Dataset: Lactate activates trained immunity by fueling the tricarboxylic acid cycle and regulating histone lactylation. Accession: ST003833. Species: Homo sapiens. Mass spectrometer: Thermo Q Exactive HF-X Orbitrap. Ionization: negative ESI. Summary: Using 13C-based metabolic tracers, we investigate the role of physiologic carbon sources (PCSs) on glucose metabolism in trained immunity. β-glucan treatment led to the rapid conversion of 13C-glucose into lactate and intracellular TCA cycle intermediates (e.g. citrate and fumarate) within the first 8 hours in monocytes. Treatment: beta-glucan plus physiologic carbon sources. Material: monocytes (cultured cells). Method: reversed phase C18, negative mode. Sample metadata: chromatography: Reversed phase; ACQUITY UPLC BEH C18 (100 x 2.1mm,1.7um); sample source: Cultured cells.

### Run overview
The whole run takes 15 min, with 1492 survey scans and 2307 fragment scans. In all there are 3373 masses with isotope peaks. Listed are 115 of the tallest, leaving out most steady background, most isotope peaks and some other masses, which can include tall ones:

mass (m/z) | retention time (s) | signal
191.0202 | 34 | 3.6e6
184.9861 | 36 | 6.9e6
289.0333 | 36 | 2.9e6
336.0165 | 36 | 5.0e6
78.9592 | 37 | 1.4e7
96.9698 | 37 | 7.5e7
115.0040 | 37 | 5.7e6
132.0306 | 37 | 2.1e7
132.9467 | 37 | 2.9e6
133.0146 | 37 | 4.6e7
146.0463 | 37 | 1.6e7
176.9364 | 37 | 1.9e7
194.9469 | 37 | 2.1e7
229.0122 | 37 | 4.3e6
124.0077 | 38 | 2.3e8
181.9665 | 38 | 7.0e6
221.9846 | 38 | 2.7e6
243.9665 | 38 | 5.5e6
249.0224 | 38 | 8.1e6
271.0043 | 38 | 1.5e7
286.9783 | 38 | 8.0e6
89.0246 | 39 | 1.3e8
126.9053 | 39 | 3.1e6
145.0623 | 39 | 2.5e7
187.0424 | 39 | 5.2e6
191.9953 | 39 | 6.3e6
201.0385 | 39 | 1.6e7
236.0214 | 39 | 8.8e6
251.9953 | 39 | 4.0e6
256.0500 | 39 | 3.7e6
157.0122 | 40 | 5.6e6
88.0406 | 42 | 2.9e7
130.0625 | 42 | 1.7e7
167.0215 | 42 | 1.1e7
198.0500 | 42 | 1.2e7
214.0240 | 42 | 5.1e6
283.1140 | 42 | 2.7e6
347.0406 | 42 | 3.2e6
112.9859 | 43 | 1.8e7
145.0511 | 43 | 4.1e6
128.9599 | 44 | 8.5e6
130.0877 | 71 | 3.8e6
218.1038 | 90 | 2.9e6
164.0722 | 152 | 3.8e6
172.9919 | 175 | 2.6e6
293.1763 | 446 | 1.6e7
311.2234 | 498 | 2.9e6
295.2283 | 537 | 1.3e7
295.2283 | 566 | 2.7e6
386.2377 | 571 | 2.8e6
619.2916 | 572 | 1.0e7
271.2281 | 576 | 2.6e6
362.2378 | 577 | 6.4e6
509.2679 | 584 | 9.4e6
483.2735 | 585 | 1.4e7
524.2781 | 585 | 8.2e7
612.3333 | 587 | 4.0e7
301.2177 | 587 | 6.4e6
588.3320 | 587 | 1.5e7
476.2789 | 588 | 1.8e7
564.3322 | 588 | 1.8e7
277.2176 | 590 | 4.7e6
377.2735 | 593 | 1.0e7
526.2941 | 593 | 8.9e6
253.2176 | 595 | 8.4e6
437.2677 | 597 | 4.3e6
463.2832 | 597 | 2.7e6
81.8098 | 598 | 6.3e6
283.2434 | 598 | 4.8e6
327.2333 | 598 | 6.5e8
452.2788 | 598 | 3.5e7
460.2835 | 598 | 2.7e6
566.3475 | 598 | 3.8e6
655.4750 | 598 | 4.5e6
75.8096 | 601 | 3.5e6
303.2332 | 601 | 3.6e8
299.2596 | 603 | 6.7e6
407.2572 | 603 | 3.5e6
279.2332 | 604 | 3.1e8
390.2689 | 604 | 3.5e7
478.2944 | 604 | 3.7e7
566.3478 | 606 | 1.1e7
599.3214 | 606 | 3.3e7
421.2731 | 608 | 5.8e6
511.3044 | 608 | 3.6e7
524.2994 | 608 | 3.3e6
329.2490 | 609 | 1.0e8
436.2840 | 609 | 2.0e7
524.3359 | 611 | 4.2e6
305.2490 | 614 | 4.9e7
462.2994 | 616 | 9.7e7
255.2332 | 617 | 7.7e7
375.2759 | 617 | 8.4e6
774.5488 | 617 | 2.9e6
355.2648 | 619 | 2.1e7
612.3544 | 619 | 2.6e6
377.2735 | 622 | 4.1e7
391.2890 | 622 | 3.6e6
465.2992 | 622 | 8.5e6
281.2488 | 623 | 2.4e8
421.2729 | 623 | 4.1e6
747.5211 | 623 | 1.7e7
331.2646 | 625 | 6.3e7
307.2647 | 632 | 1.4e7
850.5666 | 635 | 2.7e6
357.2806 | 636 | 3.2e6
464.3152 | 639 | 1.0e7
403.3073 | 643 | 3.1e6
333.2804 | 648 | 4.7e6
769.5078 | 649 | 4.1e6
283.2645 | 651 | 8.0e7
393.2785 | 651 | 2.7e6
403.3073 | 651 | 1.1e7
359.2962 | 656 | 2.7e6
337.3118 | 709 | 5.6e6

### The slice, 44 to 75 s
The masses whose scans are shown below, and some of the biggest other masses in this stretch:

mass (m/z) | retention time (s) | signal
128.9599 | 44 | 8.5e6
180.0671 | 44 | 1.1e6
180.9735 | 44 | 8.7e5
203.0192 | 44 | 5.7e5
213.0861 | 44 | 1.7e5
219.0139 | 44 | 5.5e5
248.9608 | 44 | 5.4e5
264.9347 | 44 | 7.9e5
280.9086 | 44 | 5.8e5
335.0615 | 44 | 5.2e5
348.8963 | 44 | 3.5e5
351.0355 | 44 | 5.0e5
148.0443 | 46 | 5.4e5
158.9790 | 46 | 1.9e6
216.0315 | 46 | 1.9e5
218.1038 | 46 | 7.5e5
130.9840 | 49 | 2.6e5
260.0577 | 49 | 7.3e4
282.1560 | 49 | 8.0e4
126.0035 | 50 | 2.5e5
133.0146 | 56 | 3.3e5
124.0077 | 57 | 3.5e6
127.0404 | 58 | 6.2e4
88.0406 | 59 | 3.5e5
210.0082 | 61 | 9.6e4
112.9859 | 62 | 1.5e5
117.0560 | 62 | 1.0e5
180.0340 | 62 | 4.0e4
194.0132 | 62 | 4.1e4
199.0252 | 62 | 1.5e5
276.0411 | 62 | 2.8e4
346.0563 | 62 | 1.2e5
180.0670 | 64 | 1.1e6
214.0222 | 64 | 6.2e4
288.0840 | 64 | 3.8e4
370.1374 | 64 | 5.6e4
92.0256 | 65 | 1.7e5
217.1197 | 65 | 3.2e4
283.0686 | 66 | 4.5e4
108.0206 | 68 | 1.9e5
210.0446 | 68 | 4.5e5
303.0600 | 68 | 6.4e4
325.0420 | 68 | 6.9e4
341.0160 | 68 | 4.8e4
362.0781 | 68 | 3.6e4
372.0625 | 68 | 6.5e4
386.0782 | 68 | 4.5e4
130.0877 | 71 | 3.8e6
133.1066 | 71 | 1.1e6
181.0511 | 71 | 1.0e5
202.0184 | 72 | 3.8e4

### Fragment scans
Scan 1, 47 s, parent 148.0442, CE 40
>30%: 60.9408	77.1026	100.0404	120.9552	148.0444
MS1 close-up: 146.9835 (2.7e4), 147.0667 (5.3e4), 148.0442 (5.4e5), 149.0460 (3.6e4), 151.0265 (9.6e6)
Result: Likely formula C5H11NO2S ([M-H]-, ion C5H10NO2S-). Some main peaks are unassigned, so the spectrum may be mixed.

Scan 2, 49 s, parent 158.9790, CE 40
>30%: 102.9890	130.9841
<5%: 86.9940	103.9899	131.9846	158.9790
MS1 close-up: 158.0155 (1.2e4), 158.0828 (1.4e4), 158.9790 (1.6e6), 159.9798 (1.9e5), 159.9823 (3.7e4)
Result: Probably not a sample metabolite as such: magnesium adduct ion, MgC3H3O6-. Estimated probability 0.86.

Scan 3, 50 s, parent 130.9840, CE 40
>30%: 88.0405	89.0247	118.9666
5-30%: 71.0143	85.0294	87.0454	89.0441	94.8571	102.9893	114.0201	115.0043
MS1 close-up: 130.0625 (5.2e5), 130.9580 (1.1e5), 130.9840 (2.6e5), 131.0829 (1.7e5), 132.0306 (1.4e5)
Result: No confident formula. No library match. The spectrum may be mixed.

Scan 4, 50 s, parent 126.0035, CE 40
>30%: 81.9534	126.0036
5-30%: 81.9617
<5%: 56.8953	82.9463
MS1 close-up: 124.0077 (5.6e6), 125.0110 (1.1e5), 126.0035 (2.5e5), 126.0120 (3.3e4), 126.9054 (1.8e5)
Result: Likely inorganic or metal-containing ion. Estimated probability 0.65.

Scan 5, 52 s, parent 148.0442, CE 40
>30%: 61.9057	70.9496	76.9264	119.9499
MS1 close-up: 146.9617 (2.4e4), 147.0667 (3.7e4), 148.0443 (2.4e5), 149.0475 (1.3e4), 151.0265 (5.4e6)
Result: Ion formula probably C5H10NO2S-. Some main peaks are unassigned, so the spectrum may be mixed.

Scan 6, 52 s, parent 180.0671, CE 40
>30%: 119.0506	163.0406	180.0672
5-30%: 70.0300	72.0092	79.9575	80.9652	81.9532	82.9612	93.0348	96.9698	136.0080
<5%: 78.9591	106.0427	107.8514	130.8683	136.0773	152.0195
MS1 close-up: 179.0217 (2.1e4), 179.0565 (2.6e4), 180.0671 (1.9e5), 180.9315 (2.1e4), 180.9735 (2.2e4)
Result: [M-H]- of C9H11NO3; best candidate, uncertain: Tyrosine, NC(Cc1ccc(O)cc1)C(=O)O. Estimated probability 0.66.
Possible structures for C9H11NO3 [M-H]- (probability): Tyrosine, NC(Cc1ccc(O)cc1)C(=O)O, p=0.66; 2-amino-3-(3-oxocyclohexa-1,5-dien-1-yl)propanoic acid, NC(CC1=CC(=O)CC=C1)C(=O)O, p=0.08; o-Tyrosine, NC(Cc1ccccc1O)C(=O)O, p=0.03; not listed, p=0.23
Peaks: 70.0300 = C3H4NO-; 72.0092 = C2H2NO2-; 93.0348 = C6H5O- (loss of C3H5NO2); 119.0506 = C8H7O- (loss of CH3NO2); 136.0773 = C8H10NO- (loss of CO2); 163.0406 = C9H7O3- (loss of NH3); 180.0672 = precursor

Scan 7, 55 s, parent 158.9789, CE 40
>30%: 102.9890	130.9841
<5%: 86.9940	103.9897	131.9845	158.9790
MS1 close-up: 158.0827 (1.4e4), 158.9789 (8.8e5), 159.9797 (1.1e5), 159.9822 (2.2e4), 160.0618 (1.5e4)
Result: Probably not a sample metabolite as such: magnesium adduct ion, MgC3H3O6-. Estimated probability 0.86.

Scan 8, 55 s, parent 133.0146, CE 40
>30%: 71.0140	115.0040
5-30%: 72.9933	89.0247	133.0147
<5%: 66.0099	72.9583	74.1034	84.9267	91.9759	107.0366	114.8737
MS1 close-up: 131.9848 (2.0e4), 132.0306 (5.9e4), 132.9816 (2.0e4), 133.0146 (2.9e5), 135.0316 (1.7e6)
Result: The ion is C4H5O5-. This scan alone may not settle the call. Estimated probability 0.98.
Peaks: 71.0140 = C3H3O2- (loss of CH2O3); 72.9933 = C2HO3- (loss of C2H4O2); 89.0247 = C3H5O3- (loss of CO2); 115.0040 = C4H3O4- (loss of H2O); 133.0147 = precursor

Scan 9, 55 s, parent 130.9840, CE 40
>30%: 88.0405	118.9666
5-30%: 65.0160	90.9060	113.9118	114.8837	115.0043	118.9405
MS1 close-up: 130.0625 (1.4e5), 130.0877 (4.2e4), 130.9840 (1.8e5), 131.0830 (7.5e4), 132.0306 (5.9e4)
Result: Likely inorganic or metal-containing ion. Estimated probability 0.65.

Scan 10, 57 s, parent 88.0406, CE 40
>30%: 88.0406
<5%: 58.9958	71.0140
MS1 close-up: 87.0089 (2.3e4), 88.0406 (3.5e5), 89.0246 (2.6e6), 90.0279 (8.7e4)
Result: Ion formula probably C3H6NO2-. This scan alone may not settle the call. Estimated probability 0.71.
Possible structures for C3H7NO2 [M-H]- (probability): Lactamide, CC(O)C(N)=O, p=0.09; Alanine, CC(N)C(=O)O, p=0.05; not listed, p=0.86
Peaks: 71.0140 = C3H3O2- (loss of NH3); 88.0406 = precursor

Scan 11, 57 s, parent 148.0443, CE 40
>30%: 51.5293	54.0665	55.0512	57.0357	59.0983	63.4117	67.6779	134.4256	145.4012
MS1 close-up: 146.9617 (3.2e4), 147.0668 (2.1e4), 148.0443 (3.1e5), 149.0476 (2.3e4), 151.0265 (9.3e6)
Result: The ion is C5H10NO2S-. This scan alone may not settle the call. Some main peaks are unassigned, so the spectrum may be mixed.

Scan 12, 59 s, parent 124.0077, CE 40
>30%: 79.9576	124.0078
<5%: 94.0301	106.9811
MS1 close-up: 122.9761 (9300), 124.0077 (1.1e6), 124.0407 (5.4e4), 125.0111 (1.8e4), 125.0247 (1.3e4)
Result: Likely inorganic or metal-containing ion. Estimated probability 0.80.

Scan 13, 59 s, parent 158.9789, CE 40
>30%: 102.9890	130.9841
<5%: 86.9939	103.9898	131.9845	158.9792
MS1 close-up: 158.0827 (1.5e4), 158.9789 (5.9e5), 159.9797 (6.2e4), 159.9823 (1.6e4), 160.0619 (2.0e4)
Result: Probably not a sample metabolite as such: magnesium adduct ion, MgC3H3O6-. Estimated probability 0.86.

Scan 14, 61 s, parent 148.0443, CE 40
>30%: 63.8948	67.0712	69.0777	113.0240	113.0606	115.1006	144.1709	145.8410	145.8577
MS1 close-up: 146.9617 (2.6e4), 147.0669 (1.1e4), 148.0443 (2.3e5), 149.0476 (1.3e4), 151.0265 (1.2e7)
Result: Ion formula probably C5H10NO2S-. Some main peaks are unassigned, so the spectrum may be mixed.

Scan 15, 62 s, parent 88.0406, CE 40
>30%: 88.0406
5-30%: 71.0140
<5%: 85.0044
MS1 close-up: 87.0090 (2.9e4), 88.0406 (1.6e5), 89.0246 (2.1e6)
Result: Ion formula probably C3H6NO2-. Estimated probability 0.73.
Possible structures for C3H7NO2 [M-H]- (probability): Lactamide, CC(O)C(N)=O, p=0.07; Alanine, CC(N)C(=O)O, p=0.07; not listed, p=0.86
Peaks: 71.0140 = C3H3O2- (loss of NH3); 88.0406 = precursor

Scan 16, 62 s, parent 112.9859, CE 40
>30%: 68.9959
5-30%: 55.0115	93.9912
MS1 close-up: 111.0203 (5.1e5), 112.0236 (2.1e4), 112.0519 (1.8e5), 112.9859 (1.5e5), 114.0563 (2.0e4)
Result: [M-H]- of C2HF3O2; best candidate, uncertain: Trifluoroacetic acid, O=C(O)C(F)(F)F. Estimated probability 0.56.
Possible structures for C2HF3O2 [M-H]- (probability): Trifluoroacetic acid, O=C(O)C(F)(F)F, p=0.56; 2,2-difluoro-2-hydroxyacetyl fluoride, O=C(F)C(O)(F)F, p=0.08; 3,3,4-trifluorodioxetane, FC1OOC1(F)F, p=0.04; not listed, p=0.32
Peaks: 68.9959 = CF3- (loss of CO2)

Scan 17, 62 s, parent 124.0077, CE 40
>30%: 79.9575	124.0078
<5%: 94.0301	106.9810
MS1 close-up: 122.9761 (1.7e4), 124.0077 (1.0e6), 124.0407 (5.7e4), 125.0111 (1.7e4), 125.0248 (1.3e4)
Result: Likely inorganic or metal-containing ion. Estimated probability 0.80.

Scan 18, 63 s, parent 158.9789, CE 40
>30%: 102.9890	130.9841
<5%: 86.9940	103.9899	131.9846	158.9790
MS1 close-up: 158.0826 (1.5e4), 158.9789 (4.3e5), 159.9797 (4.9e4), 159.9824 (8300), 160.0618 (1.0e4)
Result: Probably not a sample metabolite as such: magnesium adduct ion, MgC3H3O6-. Estimated probability 0.86.

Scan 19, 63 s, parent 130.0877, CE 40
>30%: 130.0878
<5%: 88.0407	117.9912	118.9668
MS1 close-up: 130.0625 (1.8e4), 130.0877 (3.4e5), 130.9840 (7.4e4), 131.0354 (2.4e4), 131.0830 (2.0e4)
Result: The ion is C6H12NO2-.

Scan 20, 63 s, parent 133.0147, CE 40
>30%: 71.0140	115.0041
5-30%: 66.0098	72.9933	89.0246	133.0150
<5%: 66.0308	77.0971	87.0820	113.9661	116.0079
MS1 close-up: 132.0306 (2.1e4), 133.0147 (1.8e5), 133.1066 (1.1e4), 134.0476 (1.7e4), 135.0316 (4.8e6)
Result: The ion is C4H5O5-. This scan alone may not settle the call. Estimated probability 0.98.
Peaks: 71.0140 = C3H3O2- (loss of CH2O3); 72.9933 = C2HO3- (loss of C2H4O2); 89.0246 = C3H5O3- (loss of CO2); 115.0041 = C4H3O4- (loss of H2O); 133.0150 = precursor

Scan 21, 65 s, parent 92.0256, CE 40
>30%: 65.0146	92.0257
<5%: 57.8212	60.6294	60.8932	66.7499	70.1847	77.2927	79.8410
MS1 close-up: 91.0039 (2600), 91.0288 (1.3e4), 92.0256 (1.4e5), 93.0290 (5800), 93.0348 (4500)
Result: The ion is C4H2N3-. May be an in-source fragment. Estimated probability 0.96.
Peaks: 65.0146 = C3HN2- (loss of HCN); 92.0257 = precursor

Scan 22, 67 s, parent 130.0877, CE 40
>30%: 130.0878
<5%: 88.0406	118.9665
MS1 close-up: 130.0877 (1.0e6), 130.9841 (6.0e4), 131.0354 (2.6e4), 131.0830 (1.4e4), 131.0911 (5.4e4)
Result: The ion is C6H12NO2-.

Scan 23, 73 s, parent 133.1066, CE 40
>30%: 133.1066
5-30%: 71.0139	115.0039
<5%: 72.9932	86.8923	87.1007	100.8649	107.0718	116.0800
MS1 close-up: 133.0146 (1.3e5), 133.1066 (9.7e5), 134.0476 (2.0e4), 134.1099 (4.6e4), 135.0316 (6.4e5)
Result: No confident formula. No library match.

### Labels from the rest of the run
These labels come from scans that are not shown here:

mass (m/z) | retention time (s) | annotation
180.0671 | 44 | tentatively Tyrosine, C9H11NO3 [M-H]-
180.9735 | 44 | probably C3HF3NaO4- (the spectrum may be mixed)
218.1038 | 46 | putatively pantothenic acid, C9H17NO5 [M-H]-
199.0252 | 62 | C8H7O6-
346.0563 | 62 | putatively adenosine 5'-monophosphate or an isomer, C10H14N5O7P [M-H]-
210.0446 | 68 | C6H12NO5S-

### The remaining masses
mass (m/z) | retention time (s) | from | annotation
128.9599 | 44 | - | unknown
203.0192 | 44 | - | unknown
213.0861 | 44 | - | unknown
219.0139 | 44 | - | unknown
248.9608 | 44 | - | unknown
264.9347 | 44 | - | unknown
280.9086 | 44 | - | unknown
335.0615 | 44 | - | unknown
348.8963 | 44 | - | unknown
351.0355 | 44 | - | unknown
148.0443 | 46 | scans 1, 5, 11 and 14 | probably C5H11NO2S [M-H]- (the spectrum may be mixed)
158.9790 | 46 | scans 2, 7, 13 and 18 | probably a magnesium adduct ion
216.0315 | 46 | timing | probably [M-H+HCOONa]- of the molecule that gives 148.0443 (C5H11NO2S)
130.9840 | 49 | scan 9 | probably an inorganic or metal-containing ion
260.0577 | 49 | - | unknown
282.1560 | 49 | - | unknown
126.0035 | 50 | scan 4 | probably an inorganic or metal-containing ion
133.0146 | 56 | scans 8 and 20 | probably C4H5O5-
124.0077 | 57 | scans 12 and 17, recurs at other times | probably an inorganic or metal-containing ion (perhaps background, or a peak's tail)
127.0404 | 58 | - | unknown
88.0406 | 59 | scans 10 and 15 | tentatively C3H6NO2-
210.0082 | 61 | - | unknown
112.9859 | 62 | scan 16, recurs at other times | tentatively Trifluoroacetic acid, C2HF3O2 [M-H]-, usually a lab contaminant (perhaps background, or a peak's tail)
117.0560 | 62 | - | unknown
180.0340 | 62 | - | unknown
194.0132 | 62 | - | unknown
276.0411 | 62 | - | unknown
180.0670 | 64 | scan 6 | tentatively Tyrosine, C9H11NO3 [M-H]-
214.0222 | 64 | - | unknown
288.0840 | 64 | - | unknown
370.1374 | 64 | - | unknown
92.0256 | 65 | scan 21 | probably C4H2N3-
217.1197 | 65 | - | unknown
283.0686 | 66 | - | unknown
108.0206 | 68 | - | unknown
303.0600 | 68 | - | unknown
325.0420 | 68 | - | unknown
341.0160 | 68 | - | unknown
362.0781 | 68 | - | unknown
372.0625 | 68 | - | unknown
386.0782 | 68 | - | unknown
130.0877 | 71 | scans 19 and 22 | probably C6H12NO2-
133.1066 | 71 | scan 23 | unknown
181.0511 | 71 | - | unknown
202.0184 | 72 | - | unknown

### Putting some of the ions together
- At 46 s, 2 masses probably come from one molecule, C5H11NO2S: 148.0443 [M-H]- and 216.0315 [M-H+HCOONa]-.